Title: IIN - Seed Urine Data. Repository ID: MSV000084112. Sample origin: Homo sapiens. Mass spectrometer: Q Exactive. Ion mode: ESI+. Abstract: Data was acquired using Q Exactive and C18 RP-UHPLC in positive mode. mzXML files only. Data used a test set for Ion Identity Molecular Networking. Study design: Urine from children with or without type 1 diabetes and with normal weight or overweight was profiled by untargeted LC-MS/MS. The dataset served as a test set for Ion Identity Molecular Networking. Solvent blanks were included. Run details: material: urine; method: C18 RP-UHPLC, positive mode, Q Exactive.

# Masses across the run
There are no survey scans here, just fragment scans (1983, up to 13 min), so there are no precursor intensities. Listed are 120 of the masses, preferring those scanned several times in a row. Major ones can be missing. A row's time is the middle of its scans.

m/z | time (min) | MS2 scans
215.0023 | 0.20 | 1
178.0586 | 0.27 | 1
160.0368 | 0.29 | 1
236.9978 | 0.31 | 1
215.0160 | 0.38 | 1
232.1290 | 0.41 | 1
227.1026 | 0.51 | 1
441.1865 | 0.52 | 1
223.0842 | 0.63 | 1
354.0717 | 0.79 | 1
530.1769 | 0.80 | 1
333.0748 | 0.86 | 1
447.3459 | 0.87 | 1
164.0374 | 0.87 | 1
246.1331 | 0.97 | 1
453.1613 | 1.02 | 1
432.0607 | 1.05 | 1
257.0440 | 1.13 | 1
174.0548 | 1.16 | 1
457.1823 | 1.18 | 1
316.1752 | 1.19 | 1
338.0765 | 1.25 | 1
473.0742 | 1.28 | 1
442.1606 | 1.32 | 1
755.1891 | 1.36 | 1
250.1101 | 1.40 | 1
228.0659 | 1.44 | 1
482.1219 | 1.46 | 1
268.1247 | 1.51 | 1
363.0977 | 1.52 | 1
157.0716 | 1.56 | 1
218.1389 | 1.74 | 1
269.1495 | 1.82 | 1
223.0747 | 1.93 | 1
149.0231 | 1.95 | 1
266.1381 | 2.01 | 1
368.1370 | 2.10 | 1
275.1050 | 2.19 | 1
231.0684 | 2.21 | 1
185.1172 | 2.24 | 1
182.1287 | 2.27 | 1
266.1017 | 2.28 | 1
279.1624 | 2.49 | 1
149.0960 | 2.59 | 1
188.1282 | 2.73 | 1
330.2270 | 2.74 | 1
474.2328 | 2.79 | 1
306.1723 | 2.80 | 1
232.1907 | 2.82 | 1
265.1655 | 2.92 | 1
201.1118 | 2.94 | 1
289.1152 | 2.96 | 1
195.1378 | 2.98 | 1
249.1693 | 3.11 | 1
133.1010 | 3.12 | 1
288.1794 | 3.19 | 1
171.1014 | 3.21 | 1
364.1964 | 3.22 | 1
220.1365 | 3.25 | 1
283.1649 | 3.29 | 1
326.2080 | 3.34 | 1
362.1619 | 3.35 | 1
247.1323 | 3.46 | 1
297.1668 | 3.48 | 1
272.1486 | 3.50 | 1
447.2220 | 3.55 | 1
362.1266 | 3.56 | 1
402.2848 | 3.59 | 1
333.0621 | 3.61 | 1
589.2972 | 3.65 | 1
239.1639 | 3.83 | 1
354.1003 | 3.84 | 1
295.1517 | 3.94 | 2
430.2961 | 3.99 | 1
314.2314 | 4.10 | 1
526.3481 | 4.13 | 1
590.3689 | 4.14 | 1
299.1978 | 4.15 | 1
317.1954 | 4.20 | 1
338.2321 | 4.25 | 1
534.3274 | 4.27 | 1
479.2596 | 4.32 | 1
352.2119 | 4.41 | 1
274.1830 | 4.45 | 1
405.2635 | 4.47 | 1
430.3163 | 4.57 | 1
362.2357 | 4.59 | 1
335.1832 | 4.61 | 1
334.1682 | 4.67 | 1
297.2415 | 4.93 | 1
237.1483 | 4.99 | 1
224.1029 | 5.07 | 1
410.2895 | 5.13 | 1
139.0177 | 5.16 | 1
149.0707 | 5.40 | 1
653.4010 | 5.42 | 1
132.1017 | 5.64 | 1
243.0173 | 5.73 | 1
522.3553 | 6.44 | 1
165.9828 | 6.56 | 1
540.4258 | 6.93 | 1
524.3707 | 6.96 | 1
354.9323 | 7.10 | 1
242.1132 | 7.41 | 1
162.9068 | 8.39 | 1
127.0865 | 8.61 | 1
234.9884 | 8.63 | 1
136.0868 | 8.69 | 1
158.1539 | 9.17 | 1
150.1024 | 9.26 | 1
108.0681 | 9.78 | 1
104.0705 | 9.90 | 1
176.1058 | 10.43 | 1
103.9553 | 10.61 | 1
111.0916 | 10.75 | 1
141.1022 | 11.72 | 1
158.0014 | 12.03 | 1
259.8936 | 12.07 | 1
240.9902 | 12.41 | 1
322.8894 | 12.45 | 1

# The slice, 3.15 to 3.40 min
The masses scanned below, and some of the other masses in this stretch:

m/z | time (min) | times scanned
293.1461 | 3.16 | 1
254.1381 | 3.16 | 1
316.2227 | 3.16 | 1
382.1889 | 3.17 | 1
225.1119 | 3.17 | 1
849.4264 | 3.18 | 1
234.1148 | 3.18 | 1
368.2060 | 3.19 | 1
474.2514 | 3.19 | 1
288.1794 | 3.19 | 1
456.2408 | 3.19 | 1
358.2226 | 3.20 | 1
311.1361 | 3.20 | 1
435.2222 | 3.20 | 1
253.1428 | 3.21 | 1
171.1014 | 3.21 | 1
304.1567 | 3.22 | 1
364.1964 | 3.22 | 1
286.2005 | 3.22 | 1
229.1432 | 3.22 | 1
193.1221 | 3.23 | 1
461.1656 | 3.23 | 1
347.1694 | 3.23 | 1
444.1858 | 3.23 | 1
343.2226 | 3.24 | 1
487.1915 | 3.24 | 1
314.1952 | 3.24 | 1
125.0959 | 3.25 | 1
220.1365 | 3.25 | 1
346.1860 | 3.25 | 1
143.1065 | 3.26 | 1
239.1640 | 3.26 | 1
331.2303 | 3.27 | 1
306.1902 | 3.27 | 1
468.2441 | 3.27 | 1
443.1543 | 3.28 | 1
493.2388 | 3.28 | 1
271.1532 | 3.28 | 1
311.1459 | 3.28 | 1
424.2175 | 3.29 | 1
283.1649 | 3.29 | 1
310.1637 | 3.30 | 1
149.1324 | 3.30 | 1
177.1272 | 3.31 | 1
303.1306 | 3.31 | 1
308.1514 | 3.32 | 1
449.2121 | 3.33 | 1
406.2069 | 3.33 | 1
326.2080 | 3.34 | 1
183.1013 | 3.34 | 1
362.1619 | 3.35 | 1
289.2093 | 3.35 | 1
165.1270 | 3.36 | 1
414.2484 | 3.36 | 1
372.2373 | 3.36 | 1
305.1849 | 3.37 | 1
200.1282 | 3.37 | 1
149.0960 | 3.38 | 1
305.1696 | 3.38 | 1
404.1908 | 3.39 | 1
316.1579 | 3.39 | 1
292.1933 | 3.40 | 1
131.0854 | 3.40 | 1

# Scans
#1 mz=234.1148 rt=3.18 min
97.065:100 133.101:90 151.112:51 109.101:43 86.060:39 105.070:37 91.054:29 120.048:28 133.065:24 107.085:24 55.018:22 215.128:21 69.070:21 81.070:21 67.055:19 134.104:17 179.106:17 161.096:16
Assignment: Likely formula C10H19NO3S ([M+H]+, ion C10H20NO3S+). Confidence 0.83. Class: Fatty Acyls. This scan alone may not settle the call.
Peak assignments:
- 55.018 = C3H3O+ (loss of C7H17NO2S)
- 67.055 = C5H7+ (loss of C5H13NO3S)
- 69.070 = C5H9+ (loss of C5H11NO3S)
- 81.070 = C6H9+ (loss of C4H11NO3S)
- 86.060 = C4H8NO+ (loss of C6H12O2S)
- 91.054 = C7H7+
- 97.065 = C6H9O+ (loss of C4H11NO2S)
- 105.070 = C8H9+
- 107.085 = C8H11+
- 109.101 = C8H13+ (loss of C2H7NO3S)
- 120.048 = C4H10NOS+ (loss of C6H10O2)
- 133.065 = C9H9O+
- 133.101 = C10H13+
- 151.112 = C10H15O+
Candidates for C10H19NO3S [M+H]+, with the chance of each:
- 0.13 CCC(O)C(C)C(=O)SCCNC(C)=O
- 0.11 S-(2-acetamidoethyl) (3S)-3-hydroxyhexanethioate, CCCC(O)CC(=O)SCCNC(C)=O (in silico)
- 0.03 CCCCC(O)C(=O)SCCNC(C)=O (in silico)
- 0.73 none of these

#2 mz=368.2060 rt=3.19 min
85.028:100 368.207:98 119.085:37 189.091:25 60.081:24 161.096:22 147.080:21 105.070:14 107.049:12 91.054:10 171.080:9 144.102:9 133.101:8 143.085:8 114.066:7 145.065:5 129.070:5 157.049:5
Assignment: A weak lead: CAR 12:4;O2, C19H29NO6, [M+H]+. Confidence 0.51.
Peak assignments:
- 60.081 = C3H10N+
- 85.028 = C4H5O2+
- 91.054 = C7H7+
- 105.070 = C8H9+
- 107.049 = C7H7O+
- 119.085 = C9H11+
- 129.070 = C10H9+
- 133.101 = C10H13+
- 143.085 = C11H11+
- 144.102 = C7H14NO2+
- 145.065 = C10H9O+
- 147.080 = C10H11O+
- 157.049 = C7H9O4+
- 161.096 = C11H13O+
- 171.080 = C12H11O+
- 189.091 = C12H13O2+ (loss of C7H17NO4)
- 368.207 = C19H30NO6+ (precursor)

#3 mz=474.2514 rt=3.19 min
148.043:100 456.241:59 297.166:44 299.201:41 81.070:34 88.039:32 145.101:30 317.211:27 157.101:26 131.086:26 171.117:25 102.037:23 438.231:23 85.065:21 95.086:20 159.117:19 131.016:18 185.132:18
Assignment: Likely formula C23H39NO7S ([M+H]+, ion C23H40NO7S+). Confidence 0.79.
Peak assignments:
- 81.070 = C6H9+
- 85.065 = C5H9O+
- 88.039 = C3H6NO2+
- 95.086 = C7H11+
- 102.037 = C4H8NS+
- 131.016 = C5H7O2S+
- 131.086 = C10H11+
- 145.101 = C11H13+
- 148.043 = C5H10NO2S+
- 157.101 = C12H13+
- 159.117 = C12H15+
- 171.117 = C13H15+
- 185.132 = C14H17+
- 297.166 = C20H25S+
- 299.201 = C20H27O2+
- 317.211 = C20H29O3+
- 438.231 = C23H36NO5S+ (loss of 2 H2O)
- 456.241 = C23H38NO6S+ (loss of H2O)

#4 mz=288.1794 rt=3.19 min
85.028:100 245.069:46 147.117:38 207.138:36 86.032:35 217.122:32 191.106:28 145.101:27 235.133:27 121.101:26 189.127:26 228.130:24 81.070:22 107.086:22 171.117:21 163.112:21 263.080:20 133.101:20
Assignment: Likely formula C14H22O5 ([M+NH4]+, ion C14H26NO5+). This scan alone may not settle the call. Confidence 0.82.
Peak assignments:
- 81.070 = C6H9+
- 85.028 = C4H5O2+
- 107.086 = C8H11+ (loss of C6H15NO5)
- 121.101 = C9H13+ (loss of C5H13NO5)
- 133.101 = C10H13+
- 145.101 = C11H13+
- 147.117 = C11H15+
- 163.112 = C11H15O+
- 171.117 = C13H15+
- 189.127 = C13H17O+
- 191.106 = C12H15O2+
- 207.138 = C13H19O2+
- 217.122 = C14H17O2+
- 235.133 = C14H19O3+ (loss of 2 H2O + NH3)

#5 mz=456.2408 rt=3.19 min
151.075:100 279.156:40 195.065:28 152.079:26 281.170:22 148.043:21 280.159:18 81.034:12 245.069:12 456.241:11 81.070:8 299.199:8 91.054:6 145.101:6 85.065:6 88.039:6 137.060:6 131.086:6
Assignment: Tentative composition C23H38NO6S+. Confidence 0.59.
Peak assignments:
- 81.034 = C5H5O+
- 81.070 = C6H9+
- 85.065 = C5H9O+
- 88.039 = C3H6NO2+
- 91.054 = C7H7+
- 131.086 = C10H11+
- 137.060 = C8H9O2+
- 145.101 = C11H13+
- 148.043 = C5H10NO2S+
- 151.075 = C9H11O2+
- 195.065 = C10H11O4+
- 245.069 = C13H11NO4+•
- 299.199 = C20H27O2+
- 456.241 = C23H38NO6S+ (precursor)

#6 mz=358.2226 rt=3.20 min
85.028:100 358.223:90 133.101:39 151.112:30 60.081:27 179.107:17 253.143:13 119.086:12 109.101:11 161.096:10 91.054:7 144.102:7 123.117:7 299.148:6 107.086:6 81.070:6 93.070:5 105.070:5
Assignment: Level 3: CAR 11:2;O2 | C18H31NO6 | [M+H]+.
Peak assignments:
- 60.081 = C3H10N+
- 81.070 = C6H9+
- 85.028 = C4H5O2+
- 91.054 = C7H7+
- 93.070 = C7H9+
- 105.070 = C8H9+
- 107.086 = C8H11+
- 109.101 = C8H13+
- 119.086 = C9H11+
- 123.117 = C9H15+
- 133.101 = C10H13+
- 144.102 = C7H14NO2+
- 151.112 = C10H15O+
- 161.096 = C11H13O+
- 179.107 = C11H15O2+ (loss of C7H17NO4)
- 253.143 = C14H21O4+ (loss of C4H11NO2)
- 299.148 = C15H23O6+ (loss of C3H9N)
- 358.223 = C18H32NO6+ (precursor)

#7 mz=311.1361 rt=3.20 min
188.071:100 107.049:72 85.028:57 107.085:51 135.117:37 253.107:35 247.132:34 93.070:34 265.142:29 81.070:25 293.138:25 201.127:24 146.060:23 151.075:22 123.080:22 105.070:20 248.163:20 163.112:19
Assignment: Small ions: 163.112 C11H15O+, 135.117 C10H15+, 123.080 C8H11O+, 107.085 C8H11+, 107.049 C7H7O+, 105.070 C8H9+, 93.070 C7H9+, 85.028 C4H5O2+, 81.070 C6H9+.

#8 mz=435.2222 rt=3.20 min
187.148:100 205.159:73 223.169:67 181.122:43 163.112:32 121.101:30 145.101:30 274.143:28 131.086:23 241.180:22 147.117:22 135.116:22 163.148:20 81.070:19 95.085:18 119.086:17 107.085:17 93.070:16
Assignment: Likely formula C20H34O10 ([M+H]+, ion C20H35O10+). Confidence 0.92.
Peak assignments:
- 81.070 = C6H9+
- 93.070 = C7H9+
- 95.085 = C7H11+
- 107.085 = C8H11+
- 119.086 = C9H11+
- 121.101 = C9H13+
- 131.086 = C10H11+
- 135.116 = C10H15+
- 145.101 = C11H13+
- 147.117 = C11H15+
- 163.112 = C11H15O+
- 163.148 = C12H19+
- 181.122 = C11H17O2+
- 187.148 = C14H19+
- 205.159 = C14H21O+
- 223.169 = C14H23O2+
- 241.180 = C14H25O3+ (loss of C6H10O7)

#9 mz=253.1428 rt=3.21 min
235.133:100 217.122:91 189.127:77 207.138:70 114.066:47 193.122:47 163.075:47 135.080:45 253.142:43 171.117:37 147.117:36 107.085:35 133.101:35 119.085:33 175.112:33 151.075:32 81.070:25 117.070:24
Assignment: Comes out with scan 4, and together they fit one molecule, C14H22O5, as [M+NH4]+ there and [M+H-H2O]+ here. That would make the ion C14H21O4+.
Peak assignments:
- 81.070 = C6H9+ (loss of C8H12O4)
- 107.085 = C8H11+ (loss of C6H10O4)
- 117.070 = C9H9+ (loss of C5H12O4)
- 119.085 = C9H11+ (loss of C5H10O4)
- 133.101 = C10H13+ (loss of C4H8O4)
- 135.080 = C9H11O+ (loss of C5H10O3)
- 147.117 = C11H15+ (loss of C3H6O4)
- 151.075 = C9H11O2+ (loss of C5H10O2)
- 163.075 = C10H11O2+ (loss of C4H10O2)
- 171.117 = C13H15+
- 175.112 = C12H15O+ (loss of C2H6O3)
- 189.127 = C13H17O+ (loss of CH2O2 + H2O)
- 193.122 = C12H17O2+ (loss of C2H4O2)
- 207.138 = C13H19O2+ (loss of CH2O2)
- 217.122 = C14H17O2+ (loss of 2 H2O)
- 235.133 = C14H19O3+ (loss of H2O)
- 253.142 = C14H21O4+ (precursor)

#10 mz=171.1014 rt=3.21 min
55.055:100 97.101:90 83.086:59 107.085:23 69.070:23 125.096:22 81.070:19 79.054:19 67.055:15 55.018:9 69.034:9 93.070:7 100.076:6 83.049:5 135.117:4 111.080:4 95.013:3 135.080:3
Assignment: Composition C9H15O3+; not identified further. Confidence 1.00. Class: Lactones.
Peak assignments:
- 55.018 = C3H3O+ (loss of C6H12O2)
- 55.055 = C4H7+ (loss of C5H8O3)
- 67.055 = C5H7+ (loss of C4H8O3)
- 69.034 = C4H5O+ (loss of C5H10O2)
- 69.070 = C5H9+ (loss of C4H6O3)
- 79.054 = C6H7+ (loss of C3H8O3)
- 81.070 = C6H9+ (loss of C3H6O3)
- 83.049 = C5H7O+ (loss of C4H8O2)
- 83.086 = C6H11+ (loss of C3H4O3)
- 93.070 = C7H9+ (loss of C2H6O3)
- 97.101 = C7H13+ (loss of C2H2O3)
- 107.085 = C8H11+ (loss of CH2O2 + H2O)
- 125.096 = C8H13O+ (loss of CH2O2)

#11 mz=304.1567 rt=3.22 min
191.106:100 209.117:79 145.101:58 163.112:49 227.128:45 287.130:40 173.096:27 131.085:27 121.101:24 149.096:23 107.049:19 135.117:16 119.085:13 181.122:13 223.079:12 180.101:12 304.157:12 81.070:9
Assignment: Formula only (level 4): ion C14H26NO4S+; adduct uncertain.
Peak assignments:
- 81.070 = C6H9+
- 107.049 = C7H7O+
- 119.085 = C9H11+
- 121.101 = C9H13+ (loss of C5H13NO4S)
- 131.085 = C10H11+
- 135.117 = C10H15+ (loss of C4H11NO4S)
- 145.101 = C11H13+
- 149.096 = C10H13O+
- 163.112 = C11H15O+
- 173.096 = C12H13O+
- 180.101 = C10H14NO2+
- 181.122 = C11H17O2+ (loss of C3H9NO2S)
- 191.106 = C12H15O2+
- 209.117 = C12H17O3+
- 223.079 = C12H15O2S+
- 227.128 = C12H19O4+ (loss of C2H7NS)
- 287.130 = C14H23O4S+ (loss of NH3)
- 304.157 = C14H26NO4S+ (precursor)

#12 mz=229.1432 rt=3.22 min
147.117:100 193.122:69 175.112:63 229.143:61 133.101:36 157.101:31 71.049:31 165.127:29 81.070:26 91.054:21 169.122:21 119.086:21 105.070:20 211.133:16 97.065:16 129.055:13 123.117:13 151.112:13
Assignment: Probably FA 12:2;O2, C12H20O4, as [M+H]+. Confidence 0.72.
Peak assignments:
- 71.049 = C4H7O+ (loss of C8H14O3)
- 81.070 = C6H9+ (loss of C6H12O4)
- 91.054 = C7H7+
- 97.065 = C6H9O+ (loss of C6H12O3)
- 105.070 = C8H9+
- 119.086 = C9H11+
- 123.117 = C9H15+ (loss of C3H6O4)
- 129.055 = C6H9O3+ (loss of C6H12O)
- 133.101 = C10H13+
- 147.117 = C11H15+
- 151.112 = C10H15O+ (loss of C2H6O3)
- 157.101 = C12H13+
- 165.127 = C11H17O+ (loss of CH2O2 + H2O)
- 169.122 = C10H17O2+ (loss of C2H4O2)
- 175.112 = C12H15O+ (loss of 3 H2O)
- 193.122 = C12H17O2+ (loss of 2 H2O)
- 211.133 = C12H19O3+ (loss of H2O)
- 229.143 = C12H21O4+ (precursor)

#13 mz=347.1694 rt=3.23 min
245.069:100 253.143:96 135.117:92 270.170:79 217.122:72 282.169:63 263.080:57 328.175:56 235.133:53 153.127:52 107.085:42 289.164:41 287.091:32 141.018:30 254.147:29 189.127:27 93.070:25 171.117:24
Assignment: Tentative composition C16H27O8+. Confidence 0.58.
Peak assignments:
- 93.070 = C7H9+
- 107.085 = C8H11+
- 135.117 = C10H15+
- 141.018 = C6H5O4+
- 153.127 = C10H17O+ (loss of C6H10O7)
- 171.117 = C13H15+
- 189.127 = C13H17O+
- 217.122 = C14H17O2+
- 235.133 = C14H19O3+
- 253.143 = C14H21O4+ (loss of C2H6O4)
- 289.164 = C14H25O6+ (loss of C2H2O2)

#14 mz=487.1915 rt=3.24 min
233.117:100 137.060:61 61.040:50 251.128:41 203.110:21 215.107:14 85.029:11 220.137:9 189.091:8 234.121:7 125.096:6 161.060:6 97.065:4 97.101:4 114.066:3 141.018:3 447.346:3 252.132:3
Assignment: Small ions: 125.096 C8H13O+, 85.029 C4H5O2+.

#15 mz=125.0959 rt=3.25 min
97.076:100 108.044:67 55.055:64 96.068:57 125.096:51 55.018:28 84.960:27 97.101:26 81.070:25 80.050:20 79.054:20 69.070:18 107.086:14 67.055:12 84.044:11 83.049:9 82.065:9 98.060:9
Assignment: Composition C8H13O+; not identified further.

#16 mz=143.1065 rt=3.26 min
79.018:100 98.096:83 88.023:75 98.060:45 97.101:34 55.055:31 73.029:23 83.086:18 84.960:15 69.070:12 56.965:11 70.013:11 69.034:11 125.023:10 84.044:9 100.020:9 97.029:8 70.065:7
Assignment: Likely formula C8H14O2 ([M+H]+, ion C8H15O2+). Some main peaks are unassigned, so the spectrum may be mixed.

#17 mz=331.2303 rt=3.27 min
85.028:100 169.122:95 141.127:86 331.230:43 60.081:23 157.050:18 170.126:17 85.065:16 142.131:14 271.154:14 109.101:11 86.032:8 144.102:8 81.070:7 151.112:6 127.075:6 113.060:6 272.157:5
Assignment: A weak lead: CAR 10:1;O, C17H31NO5, [M+H]+. What was isolated is the M+1 isotope of that ion. Confidence 0.55.

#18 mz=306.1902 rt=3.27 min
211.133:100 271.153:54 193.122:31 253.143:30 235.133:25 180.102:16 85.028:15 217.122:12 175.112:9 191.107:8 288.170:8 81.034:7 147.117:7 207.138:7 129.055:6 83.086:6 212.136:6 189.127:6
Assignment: Tentative composition C14H28NO6+. Confidence 0.56.
Peak assignments:
- 81.034 = C5H5O+
- 83.086 = C6H11+
- 85.028 = C4H5O2+
- 129.055 = C6H9O3+ (loss of C8H19NO3)
- 147.117 = C11H15+
- 175.112 = C12H15O+
- 189.127 = C13H17O+
- 191.107 = C12H15O2+
- 193.122 = C12H17O2+
- 207.138 = C13H19O2+
- 211.133 = C12H19O3+
- 217.122 = C14H17O2+
- 235.133 = C14H19O3+
- 253.143 = C14H21O4+ (loss of 2 H2O + NH3)
- 271.153 = C14H23O5+ (loss of H2O + NH3)

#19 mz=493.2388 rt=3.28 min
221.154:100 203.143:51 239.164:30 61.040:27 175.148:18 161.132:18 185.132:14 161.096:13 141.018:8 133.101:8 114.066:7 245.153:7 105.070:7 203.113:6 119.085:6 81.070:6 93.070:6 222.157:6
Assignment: Tentative formulas, best first: C21H37N2O11+ 0.57. Assuming C21H37N2O11+: fragment formulas: 245.153 C16H21O2+, 239.164 C14H23O3+, 221.154 C14H21O2+, 203.143 C14H19O+, 185.132 C14H17+, 175.148 C13H19+, 161.132 C12H17+, 161.096 C11H13O+, 141.018 C6H5O4+, 133.101 C10H13+, 119.085 C9H11+, 105.070 C8H9+, 93.070 C7H9+, 81.070 C6H9+.

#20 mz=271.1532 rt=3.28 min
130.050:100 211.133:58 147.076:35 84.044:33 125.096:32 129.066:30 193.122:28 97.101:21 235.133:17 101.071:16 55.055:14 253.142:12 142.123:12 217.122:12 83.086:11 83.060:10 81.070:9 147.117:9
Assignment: Composition C14H23O5+; not identified further. This ion alone may not settle the call. Some main peaks are unassigned, so the spectrum may be mixed.

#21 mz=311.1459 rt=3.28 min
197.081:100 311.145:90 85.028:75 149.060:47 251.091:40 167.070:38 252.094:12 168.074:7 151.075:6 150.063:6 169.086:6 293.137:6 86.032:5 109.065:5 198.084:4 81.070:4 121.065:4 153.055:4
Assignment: Tentative composition C14H24NaO6+. This ion alone may not settle the call. Confidence 0.53.
Peak assignments:
- 81.070 = C6H9+
- 85.028 = C4H5O2+
- 109.065 = C7H9O+
- 149.060 = C9H9O2+
- 151.075 = C9H11O2+
- 167.070 = C9H11O3+
- 169.086 = C9H13O3+ (loss of C5H11NaO3)
- 197.081 = C10H13O4+
- 293.137 = C14H22NaO5+ (loss of H2O)
- 311.145 = C14H24NaO6+ (precursor)

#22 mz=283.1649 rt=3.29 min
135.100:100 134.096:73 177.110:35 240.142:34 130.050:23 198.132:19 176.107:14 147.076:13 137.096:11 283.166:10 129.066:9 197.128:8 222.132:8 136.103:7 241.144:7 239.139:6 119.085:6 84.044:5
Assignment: Likely formula C14H22N2O4 ([M+H]+, ion C14H23N2O4+). Some main peaks are unassigned, so the spectrum may be mixed.

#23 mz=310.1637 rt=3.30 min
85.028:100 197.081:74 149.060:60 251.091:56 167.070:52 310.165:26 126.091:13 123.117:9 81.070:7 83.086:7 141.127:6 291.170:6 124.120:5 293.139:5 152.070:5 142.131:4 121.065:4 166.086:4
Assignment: Tentative composition C16H24NO5+. Confidence 0.61.
Peak assignments:
- 81.070 = C6H9+
- 83.086 = C6H11+
- 85.028 = C4H5O2+
- 121.065 = C8H9O+ (loss of C8H15NO4)
- 123.117 = C9H15+ (loss of C7H9NO5)
- 126.091 = C7H12NO+ (loss of C9H12O4)
- 141.127 = C9H17O+ (loss of C7H7NO4)
- 149.060 = C9H9O2+ (loss of C7H15NO3)
- 152.070 = C8H10NO2+ (loss of C8H14O3)
- 166.086 = C9H12NO2+ (loss of C7H12O3)
- 167.070 = C9H11O3+ (loss of C7H13NO2)
- 197.081 = C10H13O4+ (loss of C6H11NO)
- 251.091 = C13H15O5+ (loss of C3H9N)
- 293.139 = C16H21O5+ (loss of NH3)
- 310.165 = C16H24NO5+ (precursor)

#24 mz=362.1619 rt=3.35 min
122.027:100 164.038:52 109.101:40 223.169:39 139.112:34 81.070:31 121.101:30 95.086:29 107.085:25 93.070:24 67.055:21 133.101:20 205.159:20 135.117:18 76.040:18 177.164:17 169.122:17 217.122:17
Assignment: Likely formula C16H27NO6S ([M+H]+, ion C16H28NO6S+). This scan alone may not settle the call. Confidence 0.74.
Peak assignments:
- 67.055 = C5H7+
- 76.040 = C2H6NO2+
- 81.070 = C6H9+
- 93.070 = C7H9+
- 95.086 = C7H11+
- 107.085 = C8H11+
- 109.101 = C8H13+
- 121.101 = C9H13+
- 122.027 = C3H8NO2S+
- 133.101 = C10H13+
- 135.117 = C10H15+
- 139.112 = C9H15O+
- 164.038 = C5H10NO3S+ (loss of C11H18O3)
- 169.122 = C10H17O2+ (loss of C6H11NO4S)
- 177.164 = C13H21+ (loss of C3H7NO6S)
- 205.159 = C14H21O+ (loss of C2H7NO5S)
- 217.122 = C14H17O2+
- 223.169 = C14H23O2+ (loss of C2H5NO4S)

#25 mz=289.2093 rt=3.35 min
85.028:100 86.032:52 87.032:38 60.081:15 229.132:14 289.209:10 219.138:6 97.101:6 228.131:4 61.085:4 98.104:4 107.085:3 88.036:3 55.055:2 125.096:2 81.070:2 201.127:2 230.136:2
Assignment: Small ions: 85.028 C4H5O2+, 60.081 C3H10N+. Possible markers: 85.028 (the acylcarnitine marker).

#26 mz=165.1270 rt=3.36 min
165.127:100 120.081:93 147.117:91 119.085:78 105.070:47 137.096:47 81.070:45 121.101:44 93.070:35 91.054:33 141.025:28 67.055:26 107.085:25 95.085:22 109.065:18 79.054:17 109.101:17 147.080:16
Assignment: Mass differences fit H2O to 147.117, C2H4 to 137.096, C2H6O to 119.085, C4H8 to 109.065. Small ions: 147.117 C11H15+, 137.096 C9H13O+, 121.101 C9H13+, 120.081 C8H10N+, 119.085 C9H11+, 109.101 C8H13+, 109.065 C7H9O+, 107.085 C8H11+, 105.070 C8H9+, 95.085 C7H11+, 93.070 C7H9+, 91.054 C7H7+, 81.070 C6H9+, 79.054 C6H7+, 67.055 C5H7+. Possible markers: 120.081 (phenylalanine immonium), 91.054 (benzyl or tropylium).

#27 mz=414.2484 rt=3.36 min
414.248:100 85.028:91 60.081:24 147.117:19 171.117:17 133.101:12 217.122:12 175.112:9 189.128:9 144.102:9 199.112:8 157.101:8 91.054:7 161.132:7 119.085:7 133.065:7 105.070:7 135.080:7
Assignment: A weak lead: CAR 14:3;O3, C21H35NO7, [M+H]+. Confidence 0.54.
Peak assignments:
- 60.081 = C3H10N+
- 85.028 = C4H5O2+
- 91.054 = C7H7+
- 105.070 = C8H9+
- 119.085 = C9H11+
- 133.065 = C9H9O+
- 133.101 = C10H13+
- 135.080 = C9H11O+
- 144.102 = C7H14NO2+
- 147.117 = C11H15+
- 157.101 = C12H13+
- 161.132 = C12H17+
- 171.117 = C13H15+
- 175.112 = C12H15O+
- 189.128 = C13H17O+
- 199.112 = C14H15O+
- 217.122 = C14H17O2+
- 414.248 = C21H36NO7+ (precursor)

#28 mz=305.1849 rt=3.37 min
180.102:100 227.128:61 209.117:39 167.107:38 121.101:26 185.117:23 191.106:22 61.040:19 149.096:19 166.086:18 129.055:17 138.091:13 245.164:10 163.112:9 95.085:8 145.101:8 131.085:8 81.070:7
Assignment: Composition C17H25N2O3+; not identified further. This scan alone may not settle the call. Confidence 0.93.
Peak assignments:
- 81.070 = C6H9+
- 95.085 = C7H11+
- 121.101 = C9H13+ (loss of C8H12N2O3)
- 129.055 = C6H9O3+ (loss of C11H16N2)
- 131.085 = C10H11+ (loss of C7H14N2O3)
- 138.091 = C8H12NO+ (loss of C9H13NO2)
- 145.101 = C11H13+ (loss of C6H12N2O3)
- 149.096 = C10H13O+ (loss of C7H12N2O2)
- 163.112 = C11H15O+ (loss of C6H10N2O2)
- 166.086 = C9H12NO2+ (loss of C8H13NO)
- 167.107 = C10H15O2+ (loss of C7H10N2O)
- 180.102 = C10H14NO2+ (loss of C7H11NO)
- 185.117 = C10H17O3+ (loss of C7H8N2)
- 191.106 = C12H15O2+ (loss of C5H10N2O)
- 209.117 = C12H17O3+ (loss of C5H8N2)
- 245.164 = C15H21N2O+ (loss of C2H4O2)

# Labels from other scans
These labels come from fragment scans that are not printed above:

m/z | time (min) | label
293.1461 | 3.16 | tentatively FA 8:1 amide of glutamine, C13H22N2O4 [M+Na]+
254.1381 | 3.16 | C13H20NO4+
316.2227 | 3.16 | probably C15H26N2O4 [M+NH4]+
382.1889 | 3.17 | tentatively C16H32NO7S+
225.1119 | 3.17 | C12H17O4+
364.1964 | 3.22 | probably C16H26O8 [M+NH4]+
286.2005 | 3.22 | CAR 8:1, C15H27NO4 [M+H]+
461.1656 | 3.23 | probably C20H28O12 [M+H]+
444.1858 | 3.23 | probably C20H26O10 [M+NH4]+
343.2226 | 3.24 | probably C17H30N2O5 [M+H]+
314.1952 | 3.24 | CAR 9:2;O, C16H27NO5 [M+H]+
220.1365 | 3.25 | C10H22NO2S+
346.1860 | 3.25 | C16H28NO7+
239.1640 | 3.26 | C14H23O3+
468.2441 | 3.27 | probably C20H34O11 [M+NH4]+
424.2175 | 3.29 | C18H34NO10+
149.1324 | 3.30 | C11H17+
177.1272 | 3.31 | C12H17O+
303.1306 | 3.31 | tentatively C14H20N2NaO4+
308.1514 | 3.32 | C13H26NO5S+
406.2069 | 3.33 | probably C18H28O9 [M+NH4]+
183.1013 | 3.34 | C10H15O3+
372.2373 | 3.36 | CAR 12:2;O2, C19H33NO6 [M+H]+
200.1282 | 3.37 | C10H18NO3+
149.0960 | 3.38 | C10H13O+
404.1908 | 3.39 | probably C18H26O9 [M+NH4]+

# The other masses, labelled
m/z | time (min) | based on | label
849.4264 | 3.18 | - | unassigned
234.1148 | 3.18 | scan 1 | probably C10H19NO3S [M+H]+
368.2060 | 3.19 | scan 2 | tentatively CAR 12:4;O2, C19H29NO6 [M+H]+
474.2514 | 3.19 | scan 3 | probably C23H39NO7S [M+H]+
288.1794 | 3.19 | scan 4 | probably C14H22O5 [M+NH4]+
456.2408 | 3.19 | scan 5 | tentatively C23H38NO6S+
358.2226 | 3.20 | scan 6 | CAR 11:2;O2, C18H31NO6 [M+H]+
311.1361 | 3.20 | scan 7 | unassigned
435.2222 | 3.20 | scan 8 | probably C20H34O10 [M+H]+
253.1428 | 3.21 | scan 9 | C14H21O4+
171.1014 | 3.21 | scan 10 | C9H15O3+
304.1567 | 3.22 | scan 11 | C14H26NO4S+
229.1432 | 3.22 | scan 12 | likely FA 12:2;O2, C12H20O4 [M+H]+
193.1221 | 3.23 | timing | probably [M+H-2H2O]+ of the molecule that gives 229.1432 (likely FA 12:2;O2)
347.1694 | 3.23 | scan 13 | tentatively C16H27O8+
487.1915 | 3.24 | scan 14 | unassigned
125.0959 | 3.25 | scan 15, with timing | probably [M+H-H2O]+ of the molecule that gives 143.1065 (C8H14O2)
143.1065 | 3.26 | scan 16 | probably C8H14O2 [M+H]+ (the spectrum may be mixed)
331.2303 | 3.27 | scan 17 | perhaps an isotope peak of C17H32NO5+
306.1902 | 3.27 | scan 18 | tentatively C14H28NO6+
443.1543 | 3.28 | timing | probably [M+H-H2O]+ of the molecule that gives 461.1656 (C20H28O12)
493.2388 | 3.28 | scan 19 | unassigned
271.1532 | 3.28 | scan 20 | probably C14H23O5+ (the spectrum may be mixed)
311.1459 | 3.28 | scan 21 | tentatively C14H24NaO6+
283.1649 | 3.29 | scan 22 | probably C14H22N2O4 [M+H]+ (the spectrum may be mixed)
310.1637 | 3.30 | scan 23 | tentatively C16H24NO5+
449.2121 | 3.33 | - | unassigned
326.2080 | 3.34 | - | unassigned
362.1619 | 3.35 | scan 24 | probably C16H27NO6S [M+H]+
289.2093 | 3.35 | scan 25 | unassigned
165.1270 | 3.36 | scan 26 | unassigned
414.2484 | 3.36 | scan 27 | tentatively CAR 14:3;O3, C21H35NO7 [M+H]+
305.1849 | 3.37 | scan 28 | probably C17H25N2O3+
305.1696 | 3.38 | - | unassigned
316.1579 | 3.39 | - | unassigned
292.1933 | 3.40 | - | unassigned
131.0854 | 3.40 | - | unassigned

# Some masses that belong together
- At 3.22 min, 2 masses probably come from one molecule, likely FA 12:2;O2 (C12H20O4): 229.1432 [M+H]+ and 193.1221 [M+H-2H2O]+.
- At 3.23 min, 2 masses probably come from one molecule, C20H28O12: 461.1656 [M+H]+ and 443.1543 [M+H-H2O]+.
- At 3.26 min, 2 masses probably come from one molecule, C8H14O2: 143.1065 [M+H]+ and 125.0959 [M+H-H2O]+.